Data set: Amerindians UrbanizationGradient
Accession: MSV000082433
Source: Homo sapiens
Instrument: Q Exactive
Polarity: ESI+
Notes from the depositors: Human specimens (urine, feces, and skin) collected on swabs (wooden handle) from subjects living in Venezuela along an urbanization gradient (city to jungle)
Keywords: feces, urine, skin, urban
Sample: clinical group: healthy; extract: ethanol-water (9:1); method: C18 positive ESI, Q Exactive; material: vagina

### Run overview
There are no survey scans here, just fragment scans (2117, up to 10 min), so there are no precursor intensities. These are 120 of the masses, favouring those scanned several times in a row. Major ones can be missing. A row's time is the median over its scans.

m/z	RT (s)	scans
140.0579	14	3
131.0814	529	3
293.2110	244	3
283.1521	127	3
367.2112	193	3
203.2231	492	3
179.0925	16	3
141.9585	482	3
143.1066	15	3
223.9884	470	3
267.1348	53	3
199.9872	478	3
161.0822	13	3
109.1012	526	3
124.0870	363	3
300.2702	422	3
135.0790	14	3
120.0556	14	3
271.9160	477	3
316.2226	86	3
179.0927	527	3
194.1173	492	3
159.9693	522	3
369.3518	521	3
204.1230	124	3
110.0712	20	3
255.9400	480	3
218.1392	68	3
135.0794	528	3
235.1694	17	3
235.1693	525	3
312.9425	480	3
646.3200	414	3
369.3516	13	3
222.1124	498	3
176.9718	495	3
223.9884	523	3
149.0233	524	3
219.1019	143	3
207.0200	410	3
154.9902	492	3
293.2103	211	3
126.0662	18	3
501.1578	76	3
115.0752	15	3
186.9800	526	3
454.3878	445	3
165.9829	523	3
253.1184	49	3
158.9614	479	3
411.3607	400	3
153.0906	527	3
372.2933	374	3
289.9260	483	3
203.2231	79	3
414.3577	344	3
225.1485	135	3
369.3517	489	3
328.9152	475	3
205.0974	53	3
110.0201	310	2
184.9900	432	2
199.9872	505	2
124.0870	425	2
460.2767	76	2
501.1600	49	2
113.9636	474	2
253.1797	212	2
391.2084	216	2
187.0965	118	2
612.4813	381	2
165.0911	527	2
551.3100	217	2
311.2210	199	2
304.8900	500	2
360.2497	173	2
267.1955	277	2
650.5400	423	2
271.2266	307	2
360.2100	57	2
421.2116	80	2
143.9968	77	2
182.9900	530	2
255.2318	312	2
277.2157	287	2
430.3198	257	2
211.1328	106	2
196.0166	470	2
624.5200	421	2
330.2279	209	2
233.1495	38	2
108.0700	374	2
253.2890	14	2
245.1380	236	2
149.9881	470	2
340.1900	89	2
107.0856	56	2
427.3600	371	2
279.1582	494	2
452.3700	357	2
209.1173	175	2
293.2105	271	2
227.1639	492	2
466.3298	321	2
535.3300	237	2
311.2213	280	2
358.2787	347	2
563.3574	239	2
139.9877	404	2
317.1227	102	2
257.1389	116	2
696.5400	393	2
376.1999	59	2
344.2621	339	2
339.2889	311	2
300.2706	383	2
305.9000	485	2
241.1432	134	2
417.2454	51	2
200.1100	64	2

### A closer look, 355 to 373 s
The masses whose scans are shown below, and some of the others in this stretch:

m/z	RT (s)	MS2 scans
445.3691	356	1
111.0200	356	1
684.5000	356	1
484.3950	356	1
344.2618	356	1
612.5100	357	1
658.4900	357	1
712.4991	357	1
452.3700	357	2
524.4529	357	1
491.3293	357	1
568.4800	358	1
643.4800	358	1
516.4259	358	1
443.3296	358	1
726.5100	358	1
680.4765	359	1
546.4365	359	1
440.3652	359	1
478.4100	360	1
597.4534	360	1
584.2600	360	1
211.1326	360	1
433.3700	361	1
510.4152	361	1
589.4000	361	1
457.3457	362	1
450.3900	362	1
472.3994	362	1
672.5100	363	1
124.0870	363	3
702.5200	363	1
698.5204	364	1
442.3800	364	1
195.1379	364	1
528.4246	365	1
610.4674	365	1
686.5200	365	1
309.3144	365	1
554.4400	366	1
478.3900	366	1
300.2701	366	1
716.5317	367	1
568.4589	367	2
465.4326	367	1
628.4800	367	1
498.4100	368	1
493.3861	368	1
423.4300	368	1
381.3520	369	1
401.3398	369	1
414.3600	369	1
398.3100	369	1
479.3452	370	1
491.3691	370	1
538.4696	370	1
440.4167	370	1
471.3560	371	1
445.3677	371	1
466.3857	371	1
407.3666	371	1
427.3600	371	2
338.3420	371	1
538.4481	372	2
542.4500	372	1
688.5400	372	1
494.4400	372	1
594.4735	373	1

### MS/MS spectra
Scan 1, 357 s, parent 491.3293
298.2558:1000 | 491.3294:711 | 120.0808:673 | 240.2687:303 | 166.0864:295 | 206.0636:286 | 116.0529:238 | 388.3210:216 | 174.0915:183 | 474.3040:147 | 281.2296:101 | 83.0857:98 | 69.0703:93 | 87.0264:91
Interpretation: Ion C28H47N2O3S+, likely [M+H]+ of C28H46N2O3S; structure open. Confidence 0.91.
Peak formulas, by exact mass: 491.3294 precursor; 474.3040 C28H44NO3S+ (NH3 lost); 388.3210 C25H42NO2+; 298.2558 C18H36NS+; 281.2296 C18H33S+; 240.2687 C16H34N+; 206.0636 C11H12NOS+; 174.0915 C11H12NO+; 166.0864 C9H12NO2+; 120.0808 C8H10N+; 116.0529 C5H10NS+; 87.0264 C4H7S+; 83.0857 C6H11+; 69.0703 C5H9+
Possible structures for C28H46N2O3S [M+H]+ (probability): 0.17 CCCCCCCCCCCCCCCC1NC(C(=O)NC(Cc2ccccc2)C(=O)O)CS1 (in silico); 0.83 none of these

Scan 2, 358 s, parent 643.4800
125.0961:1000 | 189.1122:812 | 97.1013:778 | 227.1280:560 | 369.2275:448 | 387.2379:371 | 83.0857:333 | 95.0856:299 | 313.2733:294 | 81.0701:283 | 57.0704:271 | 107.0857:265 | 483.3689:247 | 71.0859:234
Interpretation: Ion C36H67O9+, likely [M+H]+ of C36H66O9; structure open. Confidence 0.99.
Peak formulas, by exact mass: 483.3689 C28H51O6+; 387.2379 C20H35O7+; 369.2275 C20H33O6+; 313.2733 C19H37O3+; 227.1280 C12H19O4+; 189.1122 C9H17O4+; 125.0961 C8H13O+; 107.0857 C8H11+; 97.1013 C7H13+; 95.0856 C7H11+; 83.0857 C6H11+; 81.0701 C6H9+; 71.0859 C5H11+; 57.0704 C4H9+

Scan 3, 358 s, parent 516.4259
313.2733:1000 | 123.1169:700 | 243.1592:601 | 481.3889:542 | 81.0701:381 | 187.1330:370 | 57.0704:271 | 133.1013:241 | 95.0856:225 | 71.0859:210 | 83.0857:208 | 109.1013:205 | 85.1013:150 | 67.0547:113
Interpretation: Best ion formula, uncertain: C29H58NO6+.
Peak formulas, by exact mass: 481.3889 C29H53O5+ (H2O + NH3 lost); 313.2733 C19H37O3+; 243.1592 C13H23O4+; 187.1330 C10H19O3+; 123.1169 C9H15+; 109.1013 C8H13+; 95.0856 C7H11+; 85.1013 C6H13+; 83.0857 C6H11+; 81.0701 C6H9+; 71.0859 C5H11+; 67.0547 C5H7+; 57.0704 C4H9+

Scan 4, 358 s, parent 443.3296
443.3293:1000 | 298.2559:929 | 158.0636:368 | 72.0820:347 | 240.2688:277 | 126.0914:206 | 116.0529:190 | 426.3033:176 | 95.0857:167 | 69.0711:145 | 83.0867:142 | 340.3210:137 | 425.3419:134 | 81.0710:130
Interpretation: Ion C24H47N2O3S+, likely [M+H]+ of C24H46N2O3S; structure open. Confidence 0.91.
Peak formulas, by exact mass: 443.3293 precursor; 426.3033 C24H44NO3S+ (NH3 lost); 340.3210 C21H42NO2+; 298.2559 C18H36NS+; 240.2688 C16H34N+; 158.0636 C7H12NOS+; 126.0914 C7H12NO+; 116.0529 C5H10NS+; 95.0857 C7H11+
Possible structures for C24H46N2O3S [M+H]+ (probability): 0.16 CCCCCCCCCCCCCCCC1NC(C(=O)NC(C(=O)O)C(C)C)CS1 (in silico); 0.84 none of these

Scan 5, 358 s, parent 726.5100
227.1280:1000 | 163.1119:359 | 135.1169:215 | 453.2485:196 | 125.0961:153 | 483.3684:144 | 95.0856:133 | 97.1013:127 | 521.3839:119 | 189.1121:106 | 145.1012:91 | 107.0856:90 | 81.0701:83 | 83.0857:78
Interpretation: Ion C40H72NO10+, likely [M+NH4]+ of C40H68O10; structure open. Confidence 0.81.
Peak formulas, by exact mass: 521.3839 C31H53O6+; 483.3684 C28H51O6+; 453.2485 C24H37O8+; 227.1280 C12H19O4+; 189.1121 C9H17O4+; 163.1119 C11H15O+; 145.1012 C11H13+; 135.1169 C10H15+; 125.0961 C8H13O+; 107.0856 C8H11+; 97.1013 C7H13+; 95.0856 C7H11+; 83.0857 C6H11+; 81.0701 C6H9+

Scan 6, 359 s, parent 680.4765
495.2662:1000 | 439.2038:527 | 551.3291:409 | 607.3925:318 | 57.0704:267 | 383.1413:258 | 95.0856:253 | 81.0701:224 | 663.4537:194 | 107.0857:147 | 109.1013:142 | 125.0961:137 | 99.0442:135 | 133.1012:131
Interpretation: Losses from the precursor: NH3 to 663.4537. Low-mass fragments fit 109.1013 C8H13+, 107.0857 C8H11+, 95.0856 C7H11+, 81.0701 C6H9+, 57.0704 C4H9+. Ranked ion formulas (unconfirmed): C42H67NO4P+, score 0.10. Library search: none.

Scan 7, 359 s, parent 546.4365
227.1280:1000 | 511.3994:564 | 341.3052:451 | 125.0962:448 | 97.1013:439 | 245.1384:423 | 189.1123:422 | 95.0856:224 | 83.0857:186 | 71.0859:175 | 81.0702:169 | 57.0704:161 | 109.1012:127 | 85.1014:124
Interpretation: Ion C30H60NO7+, likely [M+NH4]+ of C30H56O7; structure open. Confidence 0.99. Likely class: Glycerolipids.
Peak formulas, by exact mass: 511.3994 C30H55O6+ (H2O + NH3 lost); 341.3052 C21H41O3+; 245.1384 C12H21O5+; 227.1280 C12H19O4+; 189.1123 C9H17O4+; 125.0962 C8H13O+; 109.1012 C8H13+; 97.1013 C7H13+; 95.0856 C7H11+; 85.1014 C6H13+; 83.0857 C6H11+; 81.0702 C6H9+; 71.0859 C5H11+; 57.0704 C4H9+

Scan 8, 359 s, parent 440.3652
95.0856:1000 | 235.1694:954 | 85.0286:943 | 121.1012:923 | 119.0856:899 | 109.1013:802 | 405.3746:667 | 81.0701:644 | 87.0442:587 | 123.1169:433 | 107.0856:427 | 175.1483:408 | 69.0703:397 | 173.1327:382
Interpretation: Low-mass fragments fit 173.1327 C13H17+, 123.1169 C9H15+, 119.0856 C9H11+, 109.1013 C8H13+, 107.0856 C8H11+, 95.0856 C7H11+, 87.0442 C4H7O2+, 85.0286 C4H5O2+, 81.0701 C6H9+, 69.0703 C5H9+. No confident formula. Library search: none.

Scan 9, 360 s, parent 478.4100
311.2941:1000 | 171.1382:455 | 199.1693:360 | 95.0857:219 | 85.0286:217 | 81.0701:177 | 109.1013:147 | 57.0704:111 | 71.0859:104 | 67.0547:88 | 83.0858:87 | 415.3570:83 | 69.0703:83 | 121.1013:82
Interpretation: Ion C26H56NO6+, likely [M+NH4]+ of C26H52O6; structure open. Confidence 0.95. Likely class: Fatty Acyls.
Peak formulas, by exact mass: 199.1693 C12H23O2+; 171.1382 C10H19O2+; 109.1013 C8H13+; 95.0857 C7H11+; 85.0286 C4H5O2+; 83.0858 C6H11+; 81.0701 C6H9+; 71.0859 C5H11+; 69.0703 C5H9+; 67.0547 C5H7+; 57.0704 C4H9+
Possible structures for C26H52O6 [M+NH4]+ (probability): 0.07 2-[2-[2-(2-octoxyethoxy)ethoxy]ethoxy]ethyl decanoate, CCCCCCCCCC(=O)OCCOCCOCCOCCOCCCCCCCC; 0.06 2-[2-[2-(2-hydroxyethoxy)ethoxy]ethoxy]ethyl octadecanoate, CCCCCCCCCCCCCCCCCC(=O)OCCOCCOCCOCCO; 0.04 2-[2-[2-(2-decoxyethoxy)ethoxy]ethoxy]ethyl octanoate, CCCCCCCCCCOCCOCCOCCOCCOC(=O)CCCCCCC; 0.83 none of these

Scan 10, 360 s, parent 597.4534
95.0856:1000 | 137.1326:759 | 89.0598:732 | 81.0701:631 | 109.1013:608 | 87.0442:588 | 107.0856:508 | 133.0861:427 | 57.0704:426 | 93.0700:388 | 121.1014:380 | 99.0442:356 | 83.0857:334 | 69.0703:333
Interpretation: Best ion formula, uncertain: C38H61O5+. Another ion of the same compound would help confirm this. Confidence 0.79.
Peak formulas, by exact mass: 137.1326 C10H17+; 109.1013 C8H13+; 107.0856 C8H11+; 99.0442 C5H7O2+; 95.0856 C7H11+; 93.0700 C7H9+; 87.0442 C4H7O2+; 83.0857 C6H11+; 81.0701 C6H9+; 69.0703 C5H9+; 57.0704 C4H9+

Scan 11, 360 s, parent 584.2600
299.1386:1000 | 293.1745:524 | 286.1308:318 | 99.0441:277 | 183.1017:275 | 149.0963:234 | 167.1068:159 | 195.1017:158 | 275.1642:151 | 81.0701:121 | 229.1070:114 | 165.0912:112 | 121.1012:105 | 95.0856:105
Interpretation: Low-mass fragments fit 95.0856 C7H11+, 81.0701 C6H9+. No confident formula. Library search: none.

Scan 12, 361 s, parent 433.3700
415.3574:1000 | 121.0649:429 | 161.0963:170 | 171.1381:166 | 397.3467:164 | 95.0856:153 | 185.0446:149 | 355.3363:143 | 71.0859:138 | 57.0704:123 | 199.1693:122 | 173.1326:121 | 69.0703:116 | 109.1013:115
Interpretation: Ranked ion formulas (unconfirmed): C28H49O3+, score 0.82. Assuming C28H49O3+: fragment formulas: 415.3574 C28H47O2+, 397.3467 C28H45O+, 355.3363 C26H43+, 199.1693 C12H23O2+, 173.1326 C13H17+, 171.1381 C10H19O2+, 161.0963 C11H13O+, 121.0649 C8H9O+, 109.1013 C8H13+, 95.0856 C7H11+, 71.0859 C5H11+, 69.0703 C5H9+, 57.0704 C4H9+. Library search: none. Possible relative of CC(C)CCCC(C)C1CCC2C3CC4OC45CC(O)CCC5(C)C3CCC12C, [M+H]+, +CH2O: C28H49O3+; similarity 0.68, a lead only.

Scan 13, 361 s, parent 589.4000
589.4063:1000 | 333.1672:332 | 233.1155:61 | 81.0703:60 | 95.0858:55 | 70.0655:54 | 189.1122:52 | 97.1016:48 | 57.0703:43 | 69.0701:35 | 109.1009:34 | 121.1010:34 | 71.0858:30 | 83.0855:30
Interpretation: Low-mass fragments fit 109.1009 C8H13+, 97.1016 C7H13+, 95.0858 C7H11+, 83.0855 C6H11+, 81.0703 C6H9+, 71.0858 C5H11+, 70.0655 C4H8N+, 69.0701 C5H9+, 57.0703 C4H9+. Possible markers: 70.0655 (proline immonium). No confident formula. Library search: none.

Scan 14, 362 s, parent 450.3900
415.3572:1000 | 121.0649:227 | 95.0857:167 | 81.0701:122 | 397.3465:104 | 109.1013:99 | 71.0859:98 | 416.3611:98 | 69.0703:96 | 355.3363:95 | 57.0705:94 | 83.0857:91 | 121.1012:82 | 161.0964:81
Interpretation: Low-mass fragments fit 109.1013 C8H13+, 95.0857 C7H11+, 83.0857 C6H11+, 81.0701 C6H9+, 71.0859 C5H11+, 69.0703 C5H9+, 57.0705 C4H9+. No confident formula. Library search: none.

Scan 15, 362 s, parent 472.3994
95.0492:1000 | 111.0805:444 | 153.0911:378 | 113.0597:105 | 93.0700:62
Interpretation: Ion C27H54NO5+, likely [M+NH4]+ of C27H50O5; structure open. This scan alone may not settle the call. Confidence 0.76.
Peak formulas, by exact mass: 153.0911 C9H13O2+; 113.0597 C6H9O2+; 111.0805 C7H11O+; 95.0492 C6H7O+; 93.0700 C7H9+

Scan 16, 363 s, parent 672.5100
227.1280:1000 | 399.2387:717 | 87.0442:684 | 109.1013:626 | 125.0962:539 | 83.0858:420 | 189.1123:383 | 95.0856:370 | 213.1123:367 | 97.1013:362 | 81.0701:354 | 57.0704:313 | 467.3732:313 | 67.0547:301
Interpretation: Low-mass fragments fit 109.1013 C8H13+, 97.1013 C7H13+, 95.0856 C7H11+, 87.0442 C4H7O2+, 83.0858 C6H11+, 81.0701 C6H9+, 67.0547 C5H7+, 57.0704 C4H9+. No confident formula. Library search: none.

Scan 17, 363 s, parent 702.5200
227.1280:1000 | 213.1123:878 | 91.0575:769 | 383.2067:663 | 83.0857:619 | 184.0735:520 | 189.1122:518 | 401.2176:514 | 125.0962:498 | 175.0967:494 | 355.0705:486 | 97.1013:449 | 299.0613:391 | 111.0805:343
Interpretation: Low-mass fragments fit 97.1013 C7H13+, 83.0857 C6H11+. No confident formula. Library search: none.

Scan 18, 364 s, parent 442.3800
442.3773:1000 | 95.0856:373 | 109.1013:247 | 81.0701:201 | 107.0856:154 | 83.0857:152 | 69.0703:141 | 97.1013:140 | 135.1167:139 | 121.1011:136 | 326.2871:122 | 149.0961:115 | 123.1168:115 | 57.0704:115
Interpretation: Low-mass fragments fit 135.1167 C10H15+, 123.1168 C9H15+, 109.1013 C8H13+, 107.0856 C8H11+, 97.1013 C7H13+, 95.0856 C7H11+, 83.0857 C6H11+, 81.0701 C6H9+, 69.0703 C5H9+, 57.0704 C4H9+. Ranked ion formulas (unconfirmed): C28H48N3O+, score 0.18. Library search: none.

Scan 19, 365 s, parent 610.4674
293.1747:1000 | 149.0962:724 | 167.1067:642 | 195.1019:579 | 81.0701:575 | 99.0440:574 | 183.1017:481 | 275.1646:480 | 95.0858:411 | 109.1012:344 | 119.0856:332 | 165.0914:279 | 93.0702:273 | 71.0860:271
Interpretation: Ion C35H64NO7+, likely [M+NH4]+ of C35H60O7; structure open. Confidence 0.75.
Peak formulas, by exact mass: 293.1747 C17H25O4+; 275.1646 C17H23O3+; 195.1019 C11H15O3+; 183.1017 C10H15O3+; 167.1067 C10H15O2+; 165.0914 C10H13O2+; 149.0962 C10H13O+; 119.0856 C9H11+; 109.1012 C8H13+; 99.0440 C5H7O2+; 95.0858 C7H11+; 93.0702 C7H9+; 81.0701 C6H9+; 71.0860 C5H11+
Possible structures for C35H60O7 [M+NH4]+ (probability): 0.20 CCCCCCCCCCCCC(O)C1CCC(C(O)CCCCC(=O)CC2CCCC(CC3=CC(C)OC3=O)O2)O1; 0.03 CCCCCCCCCCCCC(O)C1CCC(C(O)CCCCCC(=O)C=CCCC(O)CC2=CC(C)OC2=O)O1; 0.77 none of these

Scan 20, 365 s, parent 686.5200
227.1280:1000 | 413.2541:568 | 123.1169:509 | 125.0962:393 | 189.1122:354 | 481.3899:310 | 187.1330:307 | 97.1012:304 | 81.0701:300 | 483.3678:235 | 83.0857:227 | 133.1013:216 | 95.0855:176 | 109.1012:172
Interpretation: Best ion formula, uncertain: C38H72NO9+.
Peak formulas, by exact mass: 483.3678 C28H51O6+; 481.3899 C29H53O5+; 413.2541 C22H37O7+; 227.1280 C12H19O4+; 189.1122 C9H17O4+; 187.1330 C10H19O3+; 125.0962 C8H13O+; 123.1169 C9H15+; 109.1012 C8H13+; 97.1012 C7H13+; 95.0855 C7H11+; 83.0857 C6H11+; 81.0701 C6H9+

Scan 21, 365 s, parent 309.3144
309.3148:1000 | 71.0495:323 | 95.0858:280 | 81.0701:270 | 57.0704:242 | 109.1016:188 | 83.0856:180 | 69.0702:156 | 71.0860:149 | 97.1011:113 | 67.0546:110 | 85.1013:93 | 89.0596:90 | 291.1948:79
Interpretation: A weak lead: FOH 21:2, C21H40O, [M+H]+. Confidence 0.52.
Peak formulas, by exact mass: 309.3148 precursor; 109.1016 C8H13+; 97.1011 C7H13+; 95.0858 C7H11+; 85.1013 C6H13+; 83.0856 C6H11+; 81.0701 C6H9+; 71.0860 C5H11+; 71.0495 C4H7O+; 69.0702 C5H9+; 67.0546 C5H7+; 57.0704 C4H9+

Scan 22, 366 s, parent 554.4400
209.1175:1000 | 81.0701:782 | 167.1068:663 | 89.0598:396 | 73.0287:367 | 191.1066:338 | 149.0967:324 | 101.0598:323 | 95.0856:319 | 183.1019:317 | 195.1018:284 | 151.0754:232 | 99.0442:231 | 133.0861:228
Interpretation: Best ion formula, uncertain: C32H60NO6+. Another ion of the same compound would help confirm this. Confidence 0.57.
Peak formulas, by exact mass: 209.1175 C12H17O3+; 195.1018 C11H15O3+; 191.1066 C12H15O2+; 183.1019 C10H15O3+; 167.1068 C10H15O2+; 151.0754 C9H11O2+; 149.0967 C10H13O+; 101.0598 C5H9O2+; 99.0442 C5H7O2+; 95.0856 C7H11+; 81.0701 C6H9+; 73.0287 C3H5O2+

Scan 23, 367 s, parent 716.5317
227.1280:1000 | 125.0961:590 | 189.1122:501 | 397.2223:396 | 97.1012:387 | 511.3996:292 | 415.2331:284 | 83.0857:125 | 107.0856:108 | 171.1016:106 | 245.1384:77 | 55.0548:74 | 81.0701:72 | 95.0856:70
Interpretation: Best ion formula, uncertain: C39H74NO10+.
Peak formulas, by exact mass: 511.3996 C30H55O6+; 415.2331 C21H35O8+; 245.1384 C12H21O5+; 227.1280 C12H19O4+; 189.1122 C9H17O4+; 171.1016 C9H15O3+; 125.0961 C8H13O+; 107.0856 C8H11+; 97.1012 C7H13+; 95.0856 C7H11+; 83.0857 C6H11+; 81.0701 C6H9+; 55.0548 C4H7+

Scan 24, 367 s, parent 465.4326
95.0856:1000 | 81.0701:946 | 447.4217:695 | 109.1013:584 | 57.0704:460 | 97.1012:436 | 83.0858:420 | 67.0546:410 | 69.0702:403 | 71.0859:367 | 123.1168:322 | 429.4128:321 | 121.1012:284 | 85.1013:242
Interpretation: Best ion formula, uncertain: C30H57O3+. This scan alone may not settle the call. Confidence 0.73.
Peak formulas, by exact mass: 447.4217 C30H55O2+ (H2O lost); 123.1168 C9H15+; 109.1013 C8H13+; 97.1012 C7H13+; 95.0856 C7H11+; 85.1013 C6H13+; 83.0858 C6H11+; 81.0701 C6H9+; 71.0859 C5H11+; 69.0702 C5H9+; 67.0546 C5H7+; 57.0704 C4H9+

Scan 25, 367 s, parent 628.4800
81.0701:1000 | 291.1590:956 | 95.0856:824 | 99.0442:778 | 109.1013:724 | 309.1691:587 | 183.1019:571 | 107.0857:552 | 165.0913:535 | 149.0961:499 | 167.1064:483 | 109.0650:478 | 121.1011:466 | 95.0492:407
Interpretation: Best ion formula, uncertain: C35H66NO8+. Confidence 0.64.
Peak formulas, by exact mass: 309.1691 C17H25O5+; 291.1590 C17H23O4+; 183.1019 C10H15O3+; 167.1064 C10H15O2+; 165.0913 C10H13O2+; 149.0961 C10H13O+; 109.1013 C8H13+; 109.0650 C7H9O+; 107.0857 C8H11+; 99.0442 C5H7O2+; 95.0856 C7H11+; 95.0492 C6H7O+; 81.0701 C6H9+

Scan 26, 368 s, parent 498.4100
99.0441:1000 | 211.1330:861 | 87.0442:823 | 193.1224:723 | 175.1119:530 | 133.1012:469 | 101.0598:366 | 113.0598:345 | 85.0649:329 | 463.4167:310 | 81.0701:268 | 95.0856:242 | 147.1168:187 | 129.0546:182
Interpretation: Low-mass fragments fit 147.1168 C11H15+, 95.0856 C7H11+, 87.0442 C4H7O2+, 81.0701 C6H9+. No confident formula. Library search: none.

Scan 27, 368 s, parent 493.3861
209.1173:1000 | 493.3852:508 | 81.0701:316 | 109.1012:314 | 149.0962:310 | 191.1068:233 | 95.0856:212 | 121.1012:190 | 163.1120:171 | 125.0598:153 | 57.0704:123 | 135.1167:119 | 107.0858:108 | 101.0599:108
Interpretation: Low-mass fragments fit 135.1167 C10H15+, 109.1012 C8H13+, 107.0858 C8H11+, 95.0856 C7H11+, 81.0701 C6H9+, 57.0704 C4H9+. Ranked ion formulas (unconfirmed): C30H53O5+, score 0.26. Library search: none. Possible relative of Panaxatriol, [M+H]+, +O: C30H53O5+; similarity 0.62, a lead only.

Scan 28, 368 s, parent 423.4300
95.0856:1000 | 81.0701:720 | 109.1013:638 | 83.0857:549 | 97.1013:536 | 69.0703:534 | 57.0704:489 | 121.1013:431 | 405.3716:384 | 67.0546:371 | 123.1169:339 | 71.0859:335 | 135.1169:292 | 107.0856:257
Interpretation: Best ion formula, uncertain: C27H55N2O+. Confidence 0.55.
Peak formulas, by exact mass: 135.1169 C10H15+; 123.1169 C9H15+; 109.1013 C8H13+; 107.0856 C8H11+; 97.1013 C7H13+; 95.0856 C7H11+; 83.0857 C6H11+; 81.0701 C6H9+; 71.0859 C5H11+; 69.0703 C5H9+; 67.0546 C5H7+; 57.0704 C4H9+

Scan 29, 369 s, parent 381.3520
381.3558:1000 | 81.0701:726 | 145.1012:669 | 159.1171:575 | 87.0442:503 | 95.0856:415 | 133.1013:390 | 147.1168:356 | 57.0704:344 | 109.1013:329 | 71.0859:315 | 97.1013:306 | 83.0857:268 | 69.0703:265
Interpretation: Ranked ion formulas (unconfirmed): C28H45+, score 0.76. Assuming C28H45+: fragment formulas: 159.1171 C12H15+, 147.1168 C11H15+, 145.1012 C11H13+, 109.1013 C8H13+, 97.1013 C7H13+, 95.0856 C7H11+, 83.0857 C6H11+, 81.0701 C6H9+, 71.0859 C5H11+, 69.0703 C5H9+, 57.0704 C4H9+. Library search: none.

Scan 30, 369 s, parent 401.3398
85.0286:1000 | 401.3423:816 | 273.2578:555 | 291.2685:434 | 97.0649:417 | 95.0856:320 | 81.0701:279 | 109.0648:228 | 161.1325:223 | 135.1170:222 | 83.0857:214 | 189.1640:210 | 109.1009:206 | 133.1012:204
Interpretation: Best ion formula, uncertain: C27H45O2+. Confidence 0.81.
Peak formulas, by exact mass: 401.3423 precursor; 291.2685 C20H35O+; 273.2578 C20H33+; 189.1640 C14H21+; 161.1325 C12H17+; 135.1170 C10H15+; 109.1009 C8H13+; 109.0648 C7H9O+; 97.0649 C6H9O+; 95.0856 C7H11+; 85.0286 C4H5O2+; 83.0857 C6H11+; 81.0701 C6H9+
Possible structures (probability): 0.21 7alpha,25-dihydroxycholesterol, CC(CCCC(C)(C)O)C1CCC2C3C(O)C=C4CC(O)CCC4(C)C3CCC12C as [M+H-H2O]+; 0.07 25-epoxycholesterol, CC(CCC1OC1(C)C)C1CCC2C3CC=C4CC(O)CCC4(C)C3CCC12C as [M+H]+; 0.04 Calcidiol, C=C1CCC(O)CC1=CC=C1CCCC2(C)C1CCC2C(C)CCCC(C)(C)O as [M+H]+; 0.68 none of these

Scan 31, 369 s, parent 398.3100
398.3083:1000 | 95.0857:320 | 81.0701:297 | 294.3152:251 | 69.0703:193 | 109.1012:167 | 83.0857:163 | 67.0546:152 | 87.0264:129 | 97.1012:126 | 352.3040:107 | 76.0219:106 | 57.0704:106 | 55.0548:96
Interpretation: Best ion formula, uncertain: C23H44NO2S+. Confidence 0.70.
Peak formulas, by exact mass: 398.3083 precursor; 352.3040 C22H42NS+ (CH2O2 lost); 294.3152 C20H40N+; 109.1012 C8H13+; 97.1012 C7H13+; 95.0857 C7H11+; 87.0264 C4H7S+; 83.0857 C6H11+; 81.0701 C6H9+; 76.0219 C2H6NS+; 69.0703 C5H9+; 67.0546 C5H7+; 57.0704 C4H9+; 55.0548 C4H7+
Possible structures for C23H43NO2S [M+H]+ (probability): 0.15 CCCCCCCCC=CCCCCCCCCCC1NC(C(=O)O)CS1 (in silico); 0.85 none of these

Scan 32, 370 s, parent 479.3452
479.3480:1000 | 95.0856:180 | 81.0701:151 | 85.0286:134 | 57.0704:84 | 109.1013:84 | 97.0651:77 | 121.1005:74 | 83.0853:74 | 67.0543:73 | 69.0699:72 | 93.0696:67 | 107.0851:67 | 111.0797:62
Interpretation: Low-mass fragments fit 109.1013 C8H13+, 107.0851 C8H11+, 97.0651 C6H9O+, 95.0856 C7H11+, 93.0696 C7H9+, 85.0286 C4H5O2+, 83.0853 C6H11+, 81.0701 C6H9+, 69.0699 C5H9+, 67.0543 C5H7+, 57.0704 C4H9+. Ranked ion formulas (unconfirmed): C27H47N2O5+, score 0.13. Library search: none.

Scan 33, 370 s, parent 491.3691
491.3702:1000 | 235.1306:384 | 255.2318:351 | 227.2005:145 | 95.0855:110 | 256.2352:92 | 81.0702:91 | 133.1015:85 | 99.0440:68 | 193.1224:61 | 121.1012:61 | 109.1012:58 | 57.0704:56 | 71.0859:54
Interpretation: Best ion formula, uncertain: C28H52NaO5+. This scan alone may not settle the call. Confidence 0.71.
Peak formulas, by exact mass: 491.3702 precursor; 255.2318 C16H31O2+; 235.1306 C12H20NaO3+; 227.2005 C14H27O2+; 193.1224 C12H17O2+; 109.1012 C8H13+; 99.0440 C5H7O2+; 95.0855 C7H11+; 81.0702 C6H9+; 71.0859 C5H11+; 57.0704 C4H9+

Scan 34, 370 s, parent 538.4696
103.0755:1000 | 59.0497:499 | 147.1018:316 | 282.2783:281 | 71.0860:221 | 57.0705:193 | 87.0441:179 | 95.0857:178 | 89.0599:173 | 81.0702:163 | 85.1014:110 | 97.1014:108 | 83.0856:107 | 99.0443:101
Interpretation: Best ion formula, uncertain: C29H64NO7+. This scan alone may not settle the call. Confidence 0.81.
Peak formulas, by exact mass: 282.2783 C18H36NO+; 147.1018 C7H15O3+; 103.0755 C5H11O2+; 99.0443 C5H7O2+; 97.1014 C7H13+; 95.0857 C7H11+; 87.0441 C4H7O2+; 85.1014 C6H13+; 83.0856 C6H11+; 81.0702 C6H9+; 71.0860 C5H11+; 59.0497 C3H7O+; 57.0705 C4H9+

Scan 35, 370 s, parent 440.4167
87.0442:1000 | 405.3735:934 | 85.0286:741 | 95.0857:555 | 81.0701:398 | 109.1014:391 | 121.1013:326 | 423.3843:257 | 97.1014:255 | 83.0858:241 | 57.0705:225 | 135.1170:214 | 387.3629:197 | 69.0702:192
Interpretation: Low-mass fragments fit 135.1170 C10H15+, 109.1014 C8H13+, 97.1014 C7H13+, 95.0857 C7H11+, 87.0442 C4H7O2+, 85.0286 C4H5O2+, 83.0858 C6H11+, 81.0701 C6H9+, 69.0702 C5H9+, 57.0705 C4H9+. No confident formula. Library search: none.

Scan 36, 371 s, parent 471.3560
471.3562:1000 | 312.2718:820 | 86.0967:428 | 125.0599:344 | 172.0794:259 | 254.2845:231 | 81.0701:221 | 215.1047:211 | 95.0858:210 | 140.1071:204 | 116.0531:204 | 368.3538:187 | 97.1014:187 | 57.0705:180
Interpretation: Low-mass fragments fit 97.1014 C7H13+, 95.0858 C7H11+, 86.0967 C5H12N+, 81.0701 C6H9+, 57.0705 C4H9+. Possible markers: 86.0967 (leucine or isoleucine immonium). No confident formula. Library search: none.

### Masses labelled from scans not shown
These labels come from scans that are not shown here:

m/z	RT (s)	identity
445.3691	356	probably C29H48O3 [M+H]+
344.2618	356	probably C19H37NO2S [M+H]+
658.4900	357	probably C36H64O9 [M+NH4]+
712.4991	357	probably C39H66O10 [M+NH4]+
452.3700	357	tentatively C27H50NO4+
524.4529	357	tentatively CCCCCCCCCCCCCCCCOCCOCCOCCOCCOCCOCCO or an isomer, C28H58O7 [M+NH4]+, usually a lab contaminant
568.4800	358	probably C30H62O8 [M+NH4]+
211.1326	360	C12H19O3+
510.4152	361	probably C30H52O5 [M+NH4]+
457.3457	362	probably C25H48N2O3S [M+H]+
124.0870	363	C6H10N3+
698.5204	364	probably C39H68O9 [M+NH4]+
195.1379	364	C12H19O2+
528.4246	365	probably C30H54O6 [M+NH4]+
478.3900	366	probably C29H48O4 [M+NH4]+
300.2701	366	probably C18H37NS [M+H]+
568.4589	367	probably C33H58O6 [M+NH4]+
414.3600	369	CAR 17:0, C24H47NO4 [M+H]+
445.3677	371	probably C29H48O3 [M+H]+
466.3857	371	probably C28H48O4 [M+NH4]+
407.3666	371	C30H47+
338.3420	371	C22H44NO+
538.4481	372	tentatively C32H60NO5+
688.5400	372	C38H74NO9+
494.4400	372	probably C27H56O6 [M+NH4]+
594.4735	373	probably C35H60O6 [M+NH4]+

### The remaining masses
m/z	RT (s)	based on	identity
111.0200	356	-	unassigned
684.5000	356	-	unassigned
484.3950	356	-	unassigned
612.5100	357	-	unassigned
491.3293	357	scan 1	probably C28H46N2O3S [M+H]+
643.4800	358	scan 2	probably C36H66O9 [M+H]+
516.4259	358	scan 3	tentatively C29H58NO6+
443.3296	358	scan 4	probably C24H46N2O3S [M+H]+
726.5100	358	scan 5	probably C40H68O10 [M+NH4]+
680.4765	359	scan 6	unassigned
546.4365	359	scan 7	probably C30H56O7 [M+NH4]+
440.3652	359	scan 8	unassigned
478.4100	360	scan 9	probably C26H52O6 [M+NH4]+
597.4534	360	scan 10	tentatively C38H61O5+
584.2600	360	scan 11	unassigned
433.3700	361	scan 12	unassigned
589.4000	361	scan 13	unassigned
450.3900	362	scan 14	unassigned
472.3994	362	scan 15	probably C27H50O5 [M+NH4]+
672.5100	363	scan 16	unassigned
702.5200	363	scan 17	unassigned
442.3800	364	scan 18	unassigned
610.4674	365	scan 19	probably C35H60O7 [M+NH4]+
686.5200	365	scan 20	tentatively C38H72NO9+
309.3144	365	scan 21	tentatively FOH 21:2, C21H40O [M+H]+
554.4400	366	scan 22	tentatively C32H60NO6+
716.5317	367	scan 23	tentatively C39H74NO10+
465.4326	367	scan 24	tentatively C30H57O3+
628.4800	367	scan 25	tentatively C35H66NO8+
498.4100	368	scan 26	unassigned
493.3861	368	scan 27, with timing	probably [M+H-H2O]+ of the molecule that gives 528.4246 (C30H54O6)
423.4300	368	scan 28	tentatively C27H55N2O+
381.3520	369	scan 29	unassigned
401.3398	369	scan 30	tentatively C27H45O2+
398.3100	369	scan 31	tentatively C23H44NO2S+
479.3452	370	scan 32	unassigned
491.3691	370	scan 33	tentatively C28H52NaO5+
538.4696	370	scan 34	tentatively C29H64NO7+
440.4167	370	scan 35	unassigned
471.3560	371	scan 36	unassigned
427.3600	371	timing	probably [M+H-H2O]+ of the molecule that gives 445.3677 (C29H48O3)
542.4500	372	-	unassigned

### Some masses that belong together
- At 365 s, 2 masses probably come from one molecule, C30H54O6: 528.4246 [M+NH4]+ and 493.3861 [M+H-H2O]+.
- At 371 s, 2 masses probably come from one molecule, C29H48O3: 445.3677 [M+H]+ and 427.3600 [M+H-H2O]+.